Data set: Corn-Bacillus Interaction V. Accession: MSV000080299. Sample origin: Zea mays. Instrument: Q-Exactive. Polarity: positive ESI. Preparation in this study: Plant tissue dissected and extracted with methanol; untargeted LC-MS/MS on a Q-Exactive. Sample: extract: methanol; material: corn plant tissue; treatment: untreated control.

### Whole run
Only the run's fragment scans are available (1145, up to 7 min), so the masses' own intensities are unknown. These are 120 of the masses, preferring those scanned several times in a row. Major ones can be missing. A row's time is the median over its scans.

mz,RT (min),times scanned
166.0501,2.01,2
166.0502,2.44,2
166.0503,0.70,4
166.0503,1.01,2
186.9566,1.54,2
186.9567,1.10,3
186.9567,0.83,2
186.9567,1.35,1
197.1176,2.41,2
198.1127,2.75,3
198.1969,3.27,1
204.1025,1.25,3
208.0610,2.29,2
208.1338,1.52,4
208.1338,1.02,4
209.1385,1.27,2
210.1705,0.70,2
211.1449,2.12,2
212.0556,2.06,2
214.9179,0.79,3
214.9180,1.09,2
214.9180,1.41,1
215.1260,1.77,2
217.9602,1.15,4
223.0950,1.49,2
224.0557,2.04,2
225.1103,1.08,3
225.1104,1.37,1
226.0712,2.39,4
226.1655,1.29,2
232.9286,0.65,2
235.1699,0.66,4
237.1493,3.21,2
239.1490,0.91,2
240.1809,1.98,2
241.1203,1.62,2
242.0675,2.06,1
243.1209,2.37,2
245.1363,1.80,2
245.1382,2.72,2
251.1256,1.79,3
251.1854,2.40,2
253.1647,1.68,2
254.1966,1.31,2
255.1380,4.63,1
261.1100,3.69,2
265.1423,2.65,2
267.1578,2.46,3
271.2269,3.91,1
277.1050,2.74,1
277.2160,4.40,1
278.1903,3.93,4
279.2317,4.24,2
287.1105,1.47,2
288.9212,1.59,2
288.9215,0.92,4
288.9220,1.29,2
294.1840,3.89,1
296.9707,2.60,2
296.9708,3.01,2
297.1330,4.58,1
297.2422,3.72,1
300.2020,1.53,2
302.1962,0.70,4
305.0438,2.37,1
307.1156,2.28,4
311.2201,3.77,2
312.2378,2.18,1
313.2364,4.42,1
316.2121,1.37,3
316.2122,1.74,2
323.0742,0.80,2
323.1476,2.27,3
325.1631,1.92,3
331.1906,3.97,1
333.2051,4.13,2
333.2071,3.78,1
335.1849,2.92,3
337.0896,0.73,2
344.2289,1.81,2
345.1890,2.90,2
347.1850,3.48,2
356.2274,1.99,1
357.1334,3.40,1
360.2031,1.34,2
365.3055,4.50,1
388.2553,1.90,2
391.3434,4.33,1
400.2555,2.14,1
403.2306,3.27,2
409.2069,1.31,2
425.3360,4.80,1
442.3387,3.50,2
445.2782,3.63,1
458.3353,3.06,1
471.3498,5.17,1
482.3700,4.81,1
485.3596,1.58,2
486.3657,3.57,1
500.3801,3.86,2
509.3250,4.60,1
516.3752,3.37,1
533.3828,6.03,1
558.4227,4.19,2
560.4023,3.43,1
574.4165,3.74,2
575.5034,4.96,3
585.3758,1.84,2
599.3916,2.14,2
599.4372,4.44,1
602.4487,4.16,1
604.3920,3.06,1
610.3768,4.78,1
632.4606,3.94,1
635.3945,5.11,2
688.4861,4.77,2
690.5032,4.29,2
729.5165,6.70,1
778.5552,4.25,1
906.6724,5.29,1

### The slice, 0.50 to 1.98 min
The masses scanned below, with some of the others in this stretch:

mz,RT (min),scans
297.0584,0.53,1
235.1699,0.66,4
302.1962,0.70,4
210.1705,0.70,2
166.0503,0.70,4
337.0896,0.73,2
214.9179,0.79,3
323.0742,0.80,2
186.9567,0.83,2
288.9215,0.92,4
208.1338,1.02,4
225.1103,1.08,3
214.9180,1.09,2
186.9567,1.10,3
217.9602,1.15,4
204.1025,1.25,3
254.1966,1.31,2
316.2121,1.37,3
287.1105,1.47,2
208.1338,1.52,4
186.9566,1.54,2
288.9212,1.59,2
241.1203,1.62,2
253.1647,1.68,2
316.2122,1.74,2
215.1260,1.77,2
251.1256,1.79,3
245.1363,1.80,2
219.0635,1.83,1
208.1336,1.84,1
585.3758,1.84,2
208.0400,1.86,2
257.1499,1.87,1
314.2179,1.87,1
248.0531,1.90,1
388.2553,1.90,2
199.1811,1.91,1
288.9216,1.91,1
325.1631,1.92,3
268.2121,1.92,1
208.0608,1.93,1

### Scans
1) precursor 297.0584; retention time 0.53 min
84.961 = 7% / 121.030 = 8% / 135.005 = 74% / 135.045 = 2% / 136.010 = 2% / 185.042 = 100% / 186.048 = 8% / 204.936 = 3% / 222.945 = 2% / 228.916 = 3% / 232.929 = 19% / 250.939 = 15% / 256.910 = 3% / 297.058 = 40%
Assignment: Ion C11H14NaO8+, likely [M+Na]+ of C11H14O8; structure open. (p = 0.99). Likely class: Organooxygen compounds.
Assigned peaks:
- m/z 135.005 C5H4NaO3+
- m/z 185.042 C6H10NaO5+
- m/z 297.058 precursor
Chance of each structure for C11H14O8 [M+Na]+:
- 14% Erigeroside, O=c1ccocc1OC1OC(CO)C(O)C(O)C1O
- 6% O=C(OC1OC(CO)C(O)C(O)C1O)c1ccco1 (in silico)
- 80% something else

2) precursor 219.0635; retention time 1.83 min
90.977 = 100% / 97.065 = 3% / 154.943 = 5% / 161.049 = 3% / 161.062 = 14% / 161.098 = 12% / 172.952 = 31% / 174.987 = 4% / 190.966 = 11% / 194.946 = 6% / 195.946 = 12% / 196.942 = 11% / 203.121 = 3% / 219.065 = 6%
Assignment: Composition C10H12NaO4+; not identified further. Another ion of the same compound would help confirm this. Some main peaks are unassigned, so the spectrum may be mixed.

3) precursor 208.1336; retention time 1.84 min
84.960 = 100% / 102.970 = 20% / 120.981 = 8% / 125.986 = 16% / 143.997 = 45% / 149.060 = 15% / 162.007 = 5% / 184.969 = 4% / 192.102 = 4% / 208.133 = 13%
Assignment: Best ion formula, uncertain: C12H18NO2+. Some main peaks are unassigned, so the spectrum may be mixed.

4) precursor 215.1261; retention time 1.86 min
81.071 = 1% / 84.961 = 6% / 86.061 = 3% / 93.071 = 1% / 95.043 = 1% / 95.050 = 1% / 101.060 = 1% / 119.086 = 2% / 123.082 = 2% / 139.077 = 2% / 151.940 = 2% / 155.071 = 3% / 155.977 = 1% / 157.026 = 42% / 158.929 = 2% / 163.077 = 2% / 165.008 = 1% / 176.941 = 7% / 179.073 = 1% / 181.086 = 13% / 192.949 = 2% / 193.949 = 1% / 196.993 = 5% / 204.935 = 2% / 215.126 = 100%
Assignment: Best ion formula, uncertain: C9H20NaO4+. Another ion of the same compound would help confirm this.

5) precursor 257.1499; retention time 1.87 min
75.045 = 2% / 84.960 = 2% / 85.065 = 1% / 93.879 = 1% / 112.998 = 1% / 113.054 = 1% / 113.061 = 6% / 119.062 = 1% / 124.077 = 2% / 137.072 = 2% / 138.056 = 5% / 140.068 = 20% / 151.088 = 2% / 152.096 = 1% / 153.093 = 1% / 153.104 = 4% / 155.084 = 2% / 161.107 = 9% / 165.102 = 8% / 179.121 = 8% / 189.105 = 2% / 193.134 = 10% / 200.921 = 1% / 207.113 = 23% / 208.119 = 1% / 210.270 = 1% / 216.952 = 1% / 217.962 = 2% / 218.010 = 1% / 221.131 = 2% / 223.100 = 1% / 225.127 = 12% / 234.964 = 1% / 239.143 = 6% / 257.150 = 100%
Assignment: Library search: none. Formula: undetermined. Precursor loses CH2O2 + H2O to 193.134. Low-mass fragments fit 124.077 C7H10NO+, 85.065 C5H9O+, 75.045 C3H7O2+.

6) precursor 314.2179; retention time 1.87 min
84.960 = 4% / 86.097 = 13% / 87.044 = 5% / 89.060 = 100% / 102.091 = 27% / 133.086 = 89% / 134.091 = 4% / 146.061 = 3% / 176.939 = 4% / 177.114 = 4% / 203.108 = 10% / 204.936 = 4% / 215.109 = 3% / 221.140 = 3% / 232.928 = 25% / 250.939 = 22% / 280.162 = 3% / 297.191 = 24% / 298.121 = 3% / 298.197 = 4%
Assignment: Composition C13H32NO7+; not identified further. (p = 1.00).
Assigned peaks:
- m/z 87.044 C4H7O2+
- m/z 89.060 C4H9O2+
- m/z 133.086 C6H13O3+
- m/z 297.191 C13H29O7+

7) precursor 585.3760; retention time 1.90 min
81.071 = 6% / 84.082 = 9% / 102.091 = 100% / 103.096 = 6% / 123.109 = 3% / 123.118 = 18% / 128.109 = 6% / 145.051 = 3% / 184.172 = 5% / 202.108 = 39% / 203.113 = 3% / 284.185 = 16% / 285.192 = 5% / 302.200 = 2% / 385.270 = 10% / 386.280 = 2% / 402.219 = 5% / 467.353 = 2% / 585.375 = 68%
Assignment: Best ion formula, uncertain: C30H53N2O9+. (p = 0.69).
Assigned peaks:
- m/z 81.071 C6H9+
- m/z 84.082 C5H10N+
- m/z 102.091 C5H12NO+
- m/z 202.108 C9H16NO4+
- m/z 284.185 C15H26NO4+
- m/z 385.270 C20H37N2O5+
- m/z 585.375 precursor
Chance of each structure for C30H52N2O9 [M+H]+:
- 10% CC1(C)CC(OC(=O)CCC(=O)OC2CC(C)(C)N(CCOC(=O)CCC(=O)O)C(C)(C)C2)CC(C)(C)N1CCO (in silico)
- 90% something else

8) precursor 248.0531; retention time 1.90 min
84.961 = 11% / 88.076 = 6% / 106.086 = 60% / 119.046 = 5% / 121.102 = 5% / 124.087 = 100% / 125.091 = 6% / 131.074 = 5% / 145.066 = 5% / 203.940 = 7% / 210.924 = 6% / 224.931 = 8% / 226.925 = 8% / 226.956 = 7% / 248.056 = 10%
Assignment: Composition C10H11NNaO5+; not identified further. Another ion of the same compound would help confirm this. Some main peaks are unassigned, so the spectrum may be mixed.

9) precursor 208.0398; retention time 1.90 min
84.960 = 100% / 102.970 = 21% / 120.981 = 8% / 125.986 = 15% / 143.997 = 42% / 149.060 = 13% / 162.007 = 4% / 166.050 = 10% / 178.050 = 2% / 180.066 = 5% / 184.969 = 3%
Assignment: Likely calcium adduct ion: CaC7H10N3O2+. (p = 0.80)

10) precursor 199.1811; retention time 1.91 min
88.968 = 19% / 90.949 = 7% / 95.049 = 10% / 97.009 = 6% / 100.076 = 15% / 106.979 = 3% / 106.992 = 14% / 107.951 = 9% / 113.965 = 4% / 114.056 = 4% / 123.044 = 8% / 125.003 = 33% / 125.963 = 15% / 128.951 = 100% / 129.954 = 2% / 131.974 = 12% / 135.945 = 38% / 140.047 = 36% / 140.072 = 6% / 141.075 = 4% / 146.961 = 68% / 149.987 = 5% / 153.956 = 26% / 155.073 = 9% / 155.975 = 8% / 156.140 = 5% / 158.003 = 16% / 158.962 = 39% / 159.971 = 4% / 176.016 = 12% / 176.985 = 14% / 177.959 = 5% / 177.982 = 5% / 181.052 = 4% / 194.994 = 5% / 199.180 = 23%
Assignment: Best ion formula, uncertain: C11H23N2O+. This spectrum alone may not be enough to confirm it. Some main peaks are unassigned, so the spectrum may be mixed.

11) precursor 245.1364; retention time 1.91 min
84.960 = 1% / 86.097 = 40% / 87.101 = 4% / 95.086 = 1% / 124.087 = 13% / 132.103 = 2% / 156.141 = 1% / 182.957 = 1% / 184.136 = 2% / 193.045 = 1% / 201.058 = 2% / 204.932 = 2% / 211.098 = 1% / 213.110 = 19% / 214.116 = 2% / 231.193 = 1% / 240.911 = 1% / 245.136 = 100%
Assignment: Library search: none. Formula: undetermined. Precursor loses CH4O to 213.110. Low-mass fragments fit 86.097 C5H12N+. Often a marker: 86.097 (leucine or isoleucine immonium); isomers are possible.

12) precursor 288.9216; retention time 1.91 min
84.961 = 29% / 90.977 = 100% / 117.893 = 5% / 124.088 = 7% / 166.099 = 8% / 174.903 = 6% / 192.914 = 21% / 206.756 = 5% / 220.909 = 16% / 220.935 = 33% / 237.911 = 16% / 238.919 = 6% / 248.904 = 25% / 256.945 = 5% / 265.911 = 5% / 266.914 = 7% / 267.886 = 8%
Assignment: Likely inorganic or metal-containing ion. (p = 0.80)

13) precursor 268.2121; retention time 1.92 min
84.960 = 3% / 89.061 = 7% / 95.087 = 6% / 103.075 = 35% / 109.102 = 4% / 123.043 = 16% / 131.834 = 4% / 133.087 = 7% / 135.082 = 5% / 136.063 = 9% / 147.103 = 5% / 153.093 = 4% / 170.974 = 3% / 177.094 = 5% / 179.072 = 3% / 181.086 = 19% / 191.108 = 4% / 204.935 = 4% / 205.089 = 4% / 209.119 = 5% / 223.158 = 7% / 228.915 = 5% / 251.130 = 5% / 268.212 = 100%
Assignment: Best ion formula, uncertain: C12H30NO5+.

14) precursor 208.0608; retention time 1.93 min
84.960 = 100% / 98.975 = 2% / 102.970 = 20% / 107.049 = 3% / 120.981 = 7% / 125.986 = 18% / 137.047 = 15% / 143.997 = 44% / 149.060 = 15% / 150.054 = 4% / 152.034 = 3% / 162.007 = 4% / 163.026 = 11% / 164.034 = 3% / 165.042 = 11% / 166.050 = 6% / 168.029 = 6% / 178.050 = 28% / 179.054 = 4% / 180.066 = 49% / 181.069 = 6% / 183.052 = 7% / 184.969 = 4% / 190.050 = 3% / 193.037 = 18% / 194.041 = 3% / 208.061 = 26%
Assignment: Likely calcium adduct ion: CaC4H14N3O4+. (p = 0.82)

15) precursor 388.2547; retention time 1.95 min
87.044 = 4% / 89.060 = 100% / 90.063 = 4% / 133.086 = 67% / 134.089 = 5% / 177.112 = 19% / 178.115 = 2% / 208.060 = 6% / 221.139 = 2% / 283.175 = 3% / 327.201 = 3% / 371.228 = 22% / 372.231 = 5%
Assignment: [M+NH4]+ of C16H34O9, probably Octaethylene glycol, OCCOCCOCCOCCOCCOCCOCCOCCO. (p = 0.90). Likely class: Organooxygen compounds.
Assigned peaks:
- m/z 89.060 C4H9O2+ (piece *CCOCCO)
- m/z 133.086 C6H13O3+ (piece *CCOCCOCCO)
- m/z 177.112 C8H17O4+ (piece *CCOCCOCCOCCO)
- m/z 371.228 C16H35O9+
Chance of each structure for C16H34O9 [M+NH4]+:
- 90% Octaethylene glycol, OCCOCCOCCOCCOCCOCCOCCOCCO
- 10% something else

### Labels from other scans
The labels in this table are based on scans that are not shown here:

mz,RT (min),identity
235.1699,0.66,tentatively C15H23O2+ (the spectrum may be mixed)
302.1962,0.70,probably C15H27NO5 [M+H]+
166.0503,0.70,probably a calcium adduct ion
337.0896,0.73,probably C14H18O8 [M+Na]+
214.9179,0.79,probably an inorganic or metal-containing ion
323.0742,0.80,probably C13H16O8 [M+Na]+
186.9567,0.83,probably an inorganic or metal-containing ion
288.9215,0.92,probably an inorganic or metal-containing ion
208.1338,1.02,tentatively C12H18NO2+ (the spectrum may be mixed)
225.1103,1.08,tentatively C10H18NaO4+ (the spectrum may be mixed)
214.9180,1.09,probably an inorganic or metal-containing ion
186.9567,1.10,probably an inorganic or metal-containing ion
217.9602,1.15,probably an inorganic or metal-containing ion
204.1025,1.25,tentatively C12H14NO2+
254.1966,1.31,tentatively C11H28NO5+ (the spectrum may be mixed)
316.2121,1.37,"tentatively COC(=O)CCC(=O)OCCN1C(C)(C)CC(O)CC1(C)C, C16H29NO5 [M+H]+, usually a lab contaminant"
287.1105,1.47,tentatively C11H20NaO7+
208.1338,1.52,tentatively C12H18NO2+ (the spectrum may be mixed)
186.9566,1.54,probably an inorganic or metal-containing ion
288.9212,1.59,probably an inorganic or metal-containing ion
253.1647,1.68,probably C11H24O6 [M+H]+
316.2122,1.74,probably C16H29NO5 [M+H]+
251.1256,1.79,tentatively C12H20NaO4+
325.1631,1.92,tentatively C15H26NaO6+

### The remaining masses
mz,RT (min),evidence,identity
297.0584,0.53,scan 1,probably C11H14O8 [M+Na]+
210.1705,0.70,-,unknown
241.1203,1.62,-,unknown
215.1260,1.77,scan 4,tentatively C9H20NaO4+
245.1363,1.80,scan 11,unknown
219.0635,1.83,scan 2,probably C10H12NaO4+ (the spectrum may be mixed)
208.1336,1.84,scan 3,tentatively C12H18NO2+ (the spectrum may be mixed)
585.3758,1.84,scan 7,tentatively C30H53N2O9+
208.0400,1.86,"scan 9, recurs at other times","probably a calcium adduct ion (perhaps background, or a peak's tail)"
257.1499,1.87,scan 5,unknown
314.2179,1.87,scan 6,"C13H32NO7+, in a PEG-type series, so probably a contaminant"
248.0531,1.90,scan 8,probably C10H11NNaO5+ (the spectrum may be mixed)
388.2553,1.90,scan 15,"likely Octaethylene glycol, C16H34O9 [M+NH4]+, usually a lab contaminant"
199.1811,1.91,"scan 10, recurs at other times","tentatively C11H23N2O+ (the spectrum may be mixed) (perhaps background, or a peak's tail)"
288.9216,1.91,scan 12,probably an inorganic or metal-containing ion
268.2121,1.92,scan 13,tentatively C12H30NO5+
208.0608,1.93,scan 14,probably a calcium adduct ion